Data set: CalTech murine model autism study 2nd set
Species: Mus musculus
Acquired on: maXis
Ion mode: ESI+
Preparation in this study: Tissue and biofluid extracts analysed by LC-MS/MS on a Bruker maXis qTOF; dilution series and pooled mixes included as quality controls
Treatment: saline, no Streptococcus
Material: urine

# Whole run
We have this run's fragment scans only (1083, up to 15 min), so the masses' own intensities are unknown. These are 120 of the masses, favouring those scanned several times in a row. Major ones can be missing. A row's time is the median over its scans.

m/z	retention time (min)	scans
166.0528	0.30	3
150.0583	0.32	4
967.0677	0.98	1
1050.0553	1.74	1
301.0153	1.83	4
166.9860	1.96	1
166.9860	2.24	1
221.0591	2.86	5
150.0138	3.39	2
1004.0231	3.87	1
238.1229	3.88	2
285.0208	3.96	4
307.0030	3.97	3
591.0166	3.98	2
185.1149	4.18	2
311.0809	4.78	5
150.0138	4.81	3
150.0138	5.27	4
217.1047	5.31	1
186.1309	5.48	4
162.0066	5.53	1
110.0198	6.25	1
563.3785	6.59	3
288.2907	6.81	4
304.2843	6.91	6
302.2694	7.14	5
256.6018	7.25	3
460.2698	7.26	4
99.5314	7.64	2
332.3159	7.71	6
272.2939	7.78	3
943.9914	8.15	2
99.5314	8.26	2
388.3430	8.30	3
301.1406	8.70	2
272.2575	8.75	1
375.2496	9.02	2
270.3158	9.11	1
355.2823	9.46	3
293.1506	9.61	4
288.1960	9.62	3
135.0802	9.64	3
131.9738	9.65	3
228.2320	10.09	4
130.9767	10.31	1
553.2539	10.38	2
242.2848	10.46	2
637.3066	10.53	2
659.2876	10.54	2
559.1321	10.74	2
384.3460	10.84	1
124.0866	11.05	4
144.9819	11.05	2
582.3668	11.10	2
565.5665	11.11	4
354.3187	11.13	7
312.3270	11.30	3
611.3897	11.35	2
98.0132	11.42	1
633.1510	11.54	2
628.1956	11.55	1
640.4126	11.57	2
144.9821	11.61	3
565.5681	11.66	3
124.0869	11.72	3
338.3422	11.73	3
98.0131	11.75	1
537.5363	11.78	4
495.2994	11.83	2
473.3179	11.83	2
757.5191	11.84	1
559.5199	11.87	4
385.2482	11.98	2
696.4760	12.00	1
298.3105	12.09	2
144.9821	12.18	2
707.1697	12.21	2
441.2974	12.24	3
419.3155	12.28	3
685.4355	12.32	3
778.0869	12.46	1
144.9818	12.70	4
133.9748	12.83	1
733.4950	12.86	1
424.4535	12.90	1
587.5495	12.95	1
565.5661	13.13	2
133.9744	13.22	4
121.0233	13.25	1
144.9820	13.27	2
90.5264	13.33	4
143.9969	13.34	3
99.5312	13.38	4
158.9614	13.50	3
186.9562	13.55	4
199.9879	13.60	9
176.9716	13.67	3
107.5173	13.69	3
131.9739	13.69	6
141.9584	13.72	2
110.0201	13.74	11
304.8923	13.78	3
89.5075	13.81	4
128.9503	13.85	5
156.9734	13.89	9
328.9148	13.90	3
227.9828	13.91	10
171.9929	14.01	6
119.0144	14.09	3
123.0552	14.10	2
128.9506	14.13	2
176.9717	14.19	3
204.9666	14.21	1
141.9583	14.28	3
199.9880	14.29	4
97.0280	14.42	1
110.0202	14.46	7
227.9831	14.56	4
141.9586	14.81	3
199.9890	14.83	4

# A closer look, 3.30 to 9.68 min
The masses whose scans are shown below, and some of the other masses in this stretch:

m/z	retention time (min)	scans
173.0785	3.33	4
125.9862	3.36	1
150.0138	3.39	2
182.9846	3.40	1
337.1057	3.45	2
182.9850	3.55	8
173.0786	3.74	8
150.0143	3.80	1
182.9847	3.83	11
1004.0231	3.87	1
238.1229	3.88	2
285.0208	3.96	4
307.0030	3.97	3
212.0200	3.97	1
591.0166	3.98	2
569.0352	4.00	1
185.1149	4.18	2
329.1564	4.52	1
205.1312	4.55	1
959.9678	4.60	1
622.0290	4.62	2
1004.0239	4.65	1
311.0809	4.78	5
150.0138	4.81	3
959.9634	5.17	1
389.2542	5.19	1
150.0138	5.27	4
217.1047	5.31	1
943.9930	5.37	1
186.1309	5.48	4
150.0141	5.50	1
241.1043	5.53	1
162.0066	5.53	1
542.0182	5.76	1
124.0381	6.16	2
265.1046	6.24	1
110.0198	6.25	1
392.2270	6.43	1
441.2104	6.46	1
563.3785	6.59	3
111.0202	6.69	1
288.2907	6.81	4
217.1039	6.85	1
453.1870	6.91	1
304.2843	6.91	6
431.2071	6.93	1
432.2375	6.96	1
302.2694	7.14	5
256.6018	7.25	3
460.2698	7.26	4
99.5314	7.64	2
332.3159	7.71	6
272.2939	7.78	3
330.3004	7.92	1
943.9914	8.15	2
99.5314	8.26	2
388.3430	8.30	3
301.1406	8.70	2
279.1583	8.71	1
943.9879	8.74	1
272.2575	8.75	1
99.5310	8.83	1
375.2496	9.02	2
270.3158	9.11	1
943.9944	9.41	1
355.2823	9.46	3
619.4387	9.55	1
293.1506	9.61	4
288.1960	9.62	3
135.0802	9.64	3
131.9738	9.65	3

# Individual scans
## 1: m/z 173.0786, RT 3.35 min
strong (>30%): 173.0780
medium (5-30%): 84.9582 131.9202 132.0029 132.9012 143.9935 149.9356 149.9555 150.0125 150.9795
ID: Tentative composition C6H14NaO4+. The call may need more than this one scan. Some main peaks are unassigned, so the spectrum may be mixed.

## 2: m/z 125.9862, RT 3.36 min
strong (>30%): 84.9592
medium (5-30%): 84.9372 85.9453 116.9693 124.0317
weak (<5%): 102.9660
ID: Likely calcium adduct ion: CaC3H4NO2+.

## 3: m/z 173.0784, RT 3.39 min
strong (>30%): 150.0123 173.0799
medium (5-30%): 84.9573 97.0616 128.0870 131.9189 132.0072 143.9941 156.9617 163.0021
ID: Tentative composition C6H14NaO4+. The call may need more than this one scan. Some main peaks are unassigned, so the spectrum may be mixed.

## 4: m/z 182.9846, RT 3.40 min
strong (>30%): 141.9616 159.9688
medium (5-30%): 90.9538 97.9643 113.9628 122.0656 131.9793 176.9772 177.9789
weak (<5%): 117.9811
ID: Reads as inorganic or metal-containing ion.

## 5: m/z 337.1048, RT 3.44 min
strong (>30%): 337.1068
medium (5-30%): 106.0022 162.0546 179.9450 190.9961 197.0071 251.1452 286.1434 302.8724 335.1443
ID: The ion is C18H18NaO5+. This ion alone may not settle the call.

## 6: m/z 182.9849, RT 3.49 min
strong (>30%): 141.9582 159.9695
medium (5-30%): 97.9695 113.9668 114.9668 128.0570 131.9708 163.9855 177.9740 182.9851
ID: Reads as inorganic or metal-containing ion.

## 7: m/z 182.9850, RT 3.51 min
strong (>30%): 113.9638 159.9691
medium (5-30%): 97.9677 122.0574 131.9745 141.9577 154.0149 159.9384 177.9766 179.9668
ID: Reads as inorganic or metal-containing ion.

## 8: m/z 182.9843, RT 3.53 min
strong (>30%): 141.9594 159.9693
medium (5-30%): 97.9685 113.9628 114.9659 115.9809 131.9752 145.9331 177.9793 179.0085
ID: Reads as inorganic or metal-containing ion.

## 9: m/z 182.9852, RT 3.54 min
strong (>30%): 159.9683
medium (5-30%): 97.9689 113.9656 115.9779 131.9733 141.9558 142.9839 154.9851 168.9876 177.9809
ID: Reads as inorganic or metal-containing ion.

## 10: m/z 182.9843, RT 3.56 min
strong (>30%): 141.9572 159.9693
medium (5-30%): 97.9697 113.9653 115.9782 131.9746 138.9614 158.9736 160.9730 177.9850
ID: Reads as inorganic or metal-containing ion.

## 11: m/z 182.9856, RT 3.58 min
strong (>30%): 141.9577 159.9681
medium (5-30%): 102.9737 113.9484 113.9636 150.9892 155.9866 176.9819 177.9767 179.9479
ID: Reads as inorganic or metal-containing ion.

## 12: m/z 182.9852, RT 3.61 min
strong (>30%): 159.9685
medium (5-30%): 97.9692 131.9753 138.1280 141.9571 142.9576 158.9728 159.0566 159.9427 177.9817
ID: Reads as inorganic or metal-containing ion.

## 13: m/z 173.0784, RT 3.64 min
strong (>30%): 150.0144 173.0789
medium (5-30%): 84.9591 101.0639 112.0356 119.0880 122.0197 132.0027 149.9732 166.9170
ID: Tentative composition C6H14NaO4+. The call may need more than this one scan. Some main peaks are unassigned, so the spectrum may be mixed.

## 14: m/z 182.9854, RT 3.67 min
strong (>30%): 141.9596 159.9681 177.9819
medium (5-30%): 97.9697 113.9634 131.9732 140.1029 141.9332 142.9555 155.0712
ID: Reads as inorganic or metal-containing ion.

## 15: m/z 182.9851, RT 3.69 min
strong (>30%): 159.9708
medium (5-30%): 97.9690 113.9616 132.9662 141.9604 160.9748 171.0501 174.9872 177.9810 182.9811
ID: Reads as inorganic or metal-containing ion.

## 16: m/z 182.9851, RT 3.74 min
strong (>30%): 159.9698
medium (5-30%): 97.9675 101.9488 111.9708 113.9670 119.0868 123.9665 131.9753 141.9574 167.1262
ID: Reads as inorganic or metal-containing ion.

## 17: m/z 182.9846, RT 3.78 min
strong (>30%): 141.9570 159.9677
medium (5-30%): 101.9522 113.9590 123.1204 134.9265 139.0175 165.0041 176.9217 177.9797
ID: Reads as inorganic or metal-containing ion.

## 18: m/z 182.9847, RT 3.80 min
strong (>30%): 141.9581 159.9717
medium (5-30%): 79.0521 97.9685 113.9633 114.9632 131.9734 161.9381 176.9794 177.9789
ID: Reads as inorganic or metal-containing ion.

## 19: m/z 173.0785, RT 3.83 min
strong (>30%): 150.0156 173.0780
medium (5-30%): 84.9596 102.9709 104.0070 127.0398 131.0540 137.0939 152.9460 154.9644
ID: Tentative composition C6H14NaO4+. The call may need more than this one scan.

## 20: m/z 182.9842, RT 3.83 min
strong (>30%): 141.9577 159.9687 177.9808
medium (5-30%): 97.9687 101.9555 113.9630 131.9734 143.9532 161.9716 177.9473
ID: Reads as inorganic or metal-containing ion.

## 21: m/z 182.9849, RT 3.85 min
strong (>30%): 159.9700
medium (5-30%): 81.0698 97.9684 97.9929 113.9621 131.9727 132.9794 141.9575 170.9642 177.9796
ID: Reads as inorganic or metal-containing ion.

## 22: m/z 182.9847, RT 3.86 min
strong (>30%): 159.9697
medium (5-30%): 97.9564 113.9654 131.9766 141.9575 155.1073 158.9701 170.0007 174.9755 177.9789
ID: Reads as inorganic or metal-containing ion.

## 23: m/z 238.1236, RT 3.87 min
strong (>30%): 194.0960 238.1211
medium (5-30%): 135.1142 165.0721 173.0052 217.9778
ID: Tentative composition C16H16NO+.
Annotated peaks:
- 194.0960 C14H12N+ loss of C2H4O
- 238.1211 C16H16NO+ precursor

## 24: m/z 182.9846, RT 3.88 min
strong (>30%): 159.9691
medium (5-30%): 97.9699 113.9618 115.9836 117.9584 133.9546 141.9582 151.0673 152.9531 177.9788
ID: Reads as inorganic or metal-containing ion.

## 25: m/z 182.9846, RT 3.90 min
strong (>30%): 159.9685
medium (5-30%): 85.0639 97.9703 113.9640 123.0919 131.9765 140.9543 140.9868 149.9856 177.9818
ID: Reads as inorganic or metal-containing ion.

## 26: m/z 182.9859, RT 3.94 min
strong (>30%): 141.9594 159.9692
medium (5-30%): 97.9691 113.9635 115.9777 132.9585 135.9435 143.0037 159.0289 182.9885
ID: Reads as inorganic or metal-containing ion.

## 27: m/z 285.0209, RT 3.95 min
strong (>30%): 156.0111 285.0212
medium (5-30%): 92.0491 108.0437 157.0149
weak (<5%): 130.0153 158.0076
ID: Level 2: Sulfachloropyridazine | C10H9ClN4O2S | [M+H]+ | Nc1ccc(S(=O)(=O)Nc2ccc(Cl)nn2)cc1 Ambiguous: Sulfaclozine (Nc1ccc(S(=O)(=O)Nc2cncc(Cl)n2)cc1) fits too.
Annotated peaks:
- 92.0491 C6H6N+ loss of C4H4ClN3O2S
- 108.0437 C6H6NO+ loss of C4H4ClN3OS
- 156.0111 C6H6NO2S+ loss of C4H4ClN3
- 285.0212 C10H10ClN4O2S+ precursor

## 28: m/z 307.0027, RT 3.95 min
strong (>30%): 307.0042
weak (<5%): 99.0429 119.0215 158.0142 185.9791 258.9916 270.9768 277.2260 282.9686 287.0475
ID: Appears at about the same time as scan 27, and the two masses fit one molecule, C10H9ClN4O2S, as [M+H]+ there and [M+Na]+ here. That would make the ion C10H9ClN4NaO2S+.

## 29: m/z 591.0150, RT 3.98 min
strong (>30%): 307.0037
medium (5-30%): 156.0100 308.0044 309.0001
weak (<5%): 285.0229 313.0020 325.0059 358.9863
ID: Elutes with scan 27, and the two masses fit one molecule, C10H9ClN4O2S, as [M+H]+ there and [2M+Na]+ here. That would make the ion C20H18Cl2N8NaO4S2+.

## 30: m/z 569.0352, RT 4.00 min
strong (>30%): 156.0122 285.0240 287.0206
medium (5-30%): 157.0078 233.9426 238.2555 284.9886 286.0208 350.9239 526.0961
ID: Comes out with scan 27, and the two masses fit one molecule, C10H9ClN4O2S, as [M+H]+ there and [2M+H]+ here. Without that clue: [2M+H]+ of C10H9ClN4O2S; a weak lead is Sulfaclozine, Nc1ccc(S(=O)(=O)Nc2cncc(Cl)n2)cc1 or something close to it. This ion alone may not settle the call.
Annotated peaks:
- 156.0122 C6H6NO2S+

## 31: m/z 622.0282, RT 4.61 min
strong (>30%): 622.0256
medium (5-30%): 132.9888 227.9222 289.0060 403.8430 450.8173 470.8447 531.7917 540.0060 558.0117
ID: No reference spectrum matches. No formula scored well. Mass differences fit CH2O2 + H2O to 558.0117.

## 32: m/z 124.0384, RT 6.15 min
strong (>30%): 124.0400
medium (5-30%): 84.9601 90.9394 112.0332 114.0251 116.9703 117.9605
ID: Tentative composition C6H6NO2+. A better scan would help confirm this.

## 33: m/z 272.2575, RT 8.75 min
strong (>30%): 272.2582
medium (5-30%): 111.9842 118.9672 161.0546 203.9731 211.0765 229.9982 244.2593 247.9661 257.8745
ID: Tentative composition C16H34NO2+. A better scan would help confirm this.

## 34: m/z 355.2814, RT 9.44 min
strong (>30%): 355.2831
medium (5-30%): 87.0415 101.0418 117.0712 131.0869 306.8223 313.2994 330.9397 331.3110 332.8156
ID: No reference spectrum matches. No formula scored well.

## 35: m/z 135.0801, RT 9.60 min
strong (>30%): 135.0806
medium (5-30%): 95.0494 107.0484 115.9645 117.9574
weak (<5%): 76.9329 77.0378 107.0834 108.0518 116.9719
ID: Likely formula C9H10O ([M+H]+, ion C9H11O+).

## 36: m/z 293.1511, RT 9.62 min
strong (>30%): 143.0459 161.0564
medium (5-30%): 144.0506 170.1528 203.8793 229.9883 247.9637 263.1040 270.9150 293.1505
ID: The ion is C18H22NaO2+. This ion alone may not settle the call.
Annotated peaks:
- 143.0459 C8H8NaO+ loss of C10H14O
- 161.0564 C8H10NaO2+ loss of C10H12
- 263.1040 C16H16NaO2+ loss of C2H6
- 293.1505 C18H22NaO2+ precursor

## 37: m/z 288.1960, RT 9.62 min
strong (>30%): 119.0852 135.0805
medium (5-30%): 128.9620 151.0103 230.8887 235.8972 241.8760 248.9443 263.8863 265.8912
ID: The ion is C18H26NO2+.
Annotated peaks:
- 119.0852 C9H11+ loss of C9H15NO2
- 135.0805 C9H11O+ loss of C9H15NO

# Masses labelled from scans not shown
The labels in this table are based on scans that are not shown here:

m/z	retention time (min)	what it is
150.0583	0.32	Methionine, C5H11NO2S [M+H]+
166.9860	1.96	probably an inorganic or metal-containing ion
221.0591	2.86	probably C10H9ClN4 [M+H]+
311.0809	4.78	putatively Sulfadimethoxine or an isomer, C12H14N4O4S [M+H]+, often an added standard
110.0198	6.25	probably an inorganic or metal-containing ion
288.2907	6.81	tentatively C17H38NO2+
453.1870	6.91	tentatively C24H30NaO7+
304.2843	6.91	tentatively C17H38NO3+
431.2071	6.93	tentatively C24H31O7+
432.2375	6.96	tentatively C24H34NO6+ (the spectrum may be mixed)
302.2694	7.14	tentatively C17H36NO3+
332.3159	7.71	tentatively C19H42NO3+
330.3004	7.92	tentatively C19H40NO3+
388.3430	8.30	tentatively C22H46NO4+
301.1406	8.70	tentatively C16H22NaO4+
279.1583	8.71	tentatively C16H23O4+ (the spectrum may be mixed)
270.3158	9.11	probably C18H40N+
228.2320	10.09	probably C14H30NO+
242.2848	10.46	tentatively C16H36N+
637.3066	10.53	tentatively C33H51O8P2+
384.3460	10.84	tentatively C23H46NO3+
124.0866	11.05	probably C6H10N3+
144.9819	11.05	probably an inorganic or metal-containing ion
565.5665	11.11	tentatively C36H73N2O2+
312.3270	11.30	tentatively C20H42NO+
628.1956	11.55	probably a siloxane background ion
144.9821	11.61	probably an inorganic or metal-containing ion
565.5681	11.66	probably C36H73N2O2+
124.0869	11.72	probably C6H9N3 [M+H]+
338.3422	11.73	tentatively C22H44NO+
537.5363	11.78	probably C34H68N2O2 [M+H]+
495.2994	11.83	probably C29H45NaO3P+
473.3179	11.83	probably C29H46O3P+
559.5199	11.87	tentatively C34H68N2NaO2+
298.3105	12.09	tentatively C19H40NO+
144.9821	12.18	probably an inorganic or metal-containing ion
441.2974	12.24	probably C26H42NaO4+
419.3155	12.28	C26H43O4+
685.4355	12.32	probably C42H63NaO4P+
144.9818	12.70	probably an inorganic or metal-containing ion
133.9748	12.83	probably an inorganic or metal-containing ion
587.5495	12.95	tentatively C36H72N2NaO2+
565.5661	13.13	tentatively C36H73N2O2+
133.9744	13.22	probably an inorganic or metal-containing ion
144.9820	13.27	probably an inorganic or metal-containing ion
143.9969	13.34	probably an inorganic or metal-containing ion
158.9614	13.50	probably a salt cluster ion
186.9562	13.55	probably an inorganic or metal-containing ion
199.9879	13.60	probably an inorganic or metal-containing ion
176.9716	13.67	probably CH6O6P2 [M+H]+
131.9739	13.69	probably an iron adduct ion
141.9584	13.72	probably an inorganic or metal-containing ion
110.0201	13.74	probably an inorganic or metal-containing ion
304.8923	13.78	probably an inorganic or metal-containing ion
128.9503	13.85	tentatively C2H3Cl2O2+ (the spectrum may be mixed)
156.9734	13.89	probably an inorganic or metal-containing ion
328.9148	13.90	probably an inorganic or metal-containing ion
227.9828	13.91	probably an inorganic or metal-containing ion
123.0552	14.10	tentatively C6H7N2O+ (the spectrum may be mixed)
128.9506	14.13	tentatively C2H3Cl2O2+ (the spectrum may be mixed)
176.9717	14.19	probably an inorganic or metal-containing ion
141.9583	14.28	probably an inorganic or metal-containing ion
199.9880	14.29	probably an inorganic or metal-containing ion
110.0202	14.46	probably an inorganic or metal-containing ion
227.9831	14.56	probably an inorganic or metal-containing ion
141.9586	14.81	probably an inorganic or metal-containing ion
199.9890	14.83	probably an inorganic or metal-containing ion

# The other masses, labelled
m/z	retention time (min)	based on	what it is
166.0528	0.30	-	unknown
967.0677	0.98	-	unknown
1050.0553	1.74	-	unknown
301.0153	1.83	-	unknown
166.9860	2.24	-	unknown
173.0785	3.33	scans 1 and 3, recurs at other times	tentatively C6H14NaO4+ (the spectrum may be mixed) (perhaps background, or a peak's tail)
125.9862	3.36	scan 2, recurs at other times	probably a calcium adduct ion (perhaps background, or a peak's tail)
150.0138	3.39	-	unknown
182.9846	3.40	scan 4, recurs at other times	probably an inorganic or metal-containing ion (perhaps background, or a peak's tail)
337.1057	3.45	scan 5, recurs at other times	probably C18H18NaO5+ (perhaps background, or a peak's tail)
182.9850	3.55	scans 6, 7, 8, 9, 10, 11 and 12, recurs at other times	probably an inorganic or metal-containing ion (perhaps background, or a peak's tail)
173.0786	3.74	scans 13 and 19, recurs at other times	tentatively C6H14NaO4+ (the spectrum may be mixed) (perhaps background, or a peak's tail)
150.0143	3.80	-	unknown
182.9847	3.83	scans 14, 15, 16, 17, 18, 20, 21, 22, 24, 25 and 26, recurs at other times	probably an inorganic or metal-containing ion (perhaps background, or a peak's tail)
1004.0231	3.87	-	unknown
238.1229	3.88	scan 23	tentatively C16H16NO+
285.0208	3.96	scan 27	putatively Sulfachloropyridazine or an isomer, C10H9ClN4O2S [M+H]+, often an added standard
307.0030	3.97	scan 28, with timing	probably [M+Na]+ of the molecule that gives 285.0208 (putatively Sulfachloropyridazine or an isomer), often an added standard
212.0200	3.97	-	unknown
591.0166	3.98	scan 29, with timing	probably [2M+Na]+ of the molecule that gives 285.0208 (putatively Sulfachloropyridazine or an isomer), often an added standard
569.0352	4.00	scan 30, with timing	tentatively Sulfaclozine or an isomer, C10H9ClN4O2S [2M+H]+, often an added standard, though it may just be [2M+H]+ of the molecule that gives 285.0208 (putatively Sulfachloropyridazine or an isomer), often an added standard
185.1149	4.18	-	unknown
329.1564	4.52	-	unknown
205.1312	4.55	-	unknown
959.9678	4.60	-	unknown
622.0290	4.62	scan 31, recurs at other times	unknown (perhaps background, or a peak's tail)
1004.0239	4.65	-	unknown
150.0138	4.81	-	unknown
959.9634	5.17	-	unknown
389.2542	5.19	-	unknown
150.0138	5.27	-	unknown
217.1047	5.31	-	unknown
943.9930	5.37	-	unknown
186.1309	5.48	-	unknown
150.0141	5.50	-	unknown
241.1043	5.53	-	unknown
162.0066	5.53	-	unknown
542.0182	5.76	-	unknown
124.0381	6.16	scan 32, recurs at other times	tentatively C6H6NO2+ (perhaps background, or a peak's tail)
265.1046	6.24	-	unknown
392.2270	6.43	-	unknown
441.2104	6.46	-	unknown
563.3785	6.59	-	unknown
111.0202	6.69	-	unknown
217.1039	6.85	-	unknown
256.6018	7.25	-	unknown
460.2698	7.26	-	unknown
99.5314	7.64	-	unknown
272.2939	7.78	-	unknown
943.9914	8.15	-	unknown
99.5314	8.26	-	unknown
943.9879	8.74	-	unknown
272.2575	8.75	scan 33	tentatively C16H34NO2+
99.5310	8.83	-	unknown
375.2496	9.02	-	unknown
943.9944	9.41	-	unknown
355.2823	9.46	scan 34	unknown
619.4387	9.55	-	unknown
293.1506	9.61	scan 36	probably C18H22NaO2+
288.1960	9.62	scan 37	C18H26NO2+
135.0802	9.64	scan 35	probably C9H10O [M+H]+
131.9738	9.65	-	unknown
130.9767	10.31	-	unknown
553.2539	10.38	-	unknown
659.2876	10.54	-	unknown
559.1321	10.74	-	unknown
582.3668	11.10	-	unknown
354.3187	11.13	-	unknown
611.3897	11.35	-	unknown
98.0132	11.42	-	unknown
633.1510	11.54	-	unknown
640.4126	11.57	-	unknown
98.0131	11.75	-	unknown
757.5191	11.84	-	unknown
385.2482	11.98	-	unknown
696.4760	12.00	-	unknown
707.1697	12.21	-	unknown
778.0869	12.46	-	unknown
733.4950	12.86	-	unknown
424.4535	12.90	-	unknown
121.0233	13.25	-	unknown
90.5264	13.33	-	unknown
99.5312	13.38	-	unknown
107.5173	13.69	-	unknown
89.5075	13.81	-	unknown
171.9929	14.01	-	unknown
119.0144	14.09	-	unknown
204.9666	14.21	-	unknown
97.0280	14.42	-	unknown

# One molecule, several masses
- At 3.96 min, 3 masses probably come from one molecule, putatively Sulfachloropyridazine or an isomer (C10H9ClN4O2S), often an added standard: 285.0208 [M+H]+, 307.0030 [M+Na]+ and 591.0166 [2M+Na]+.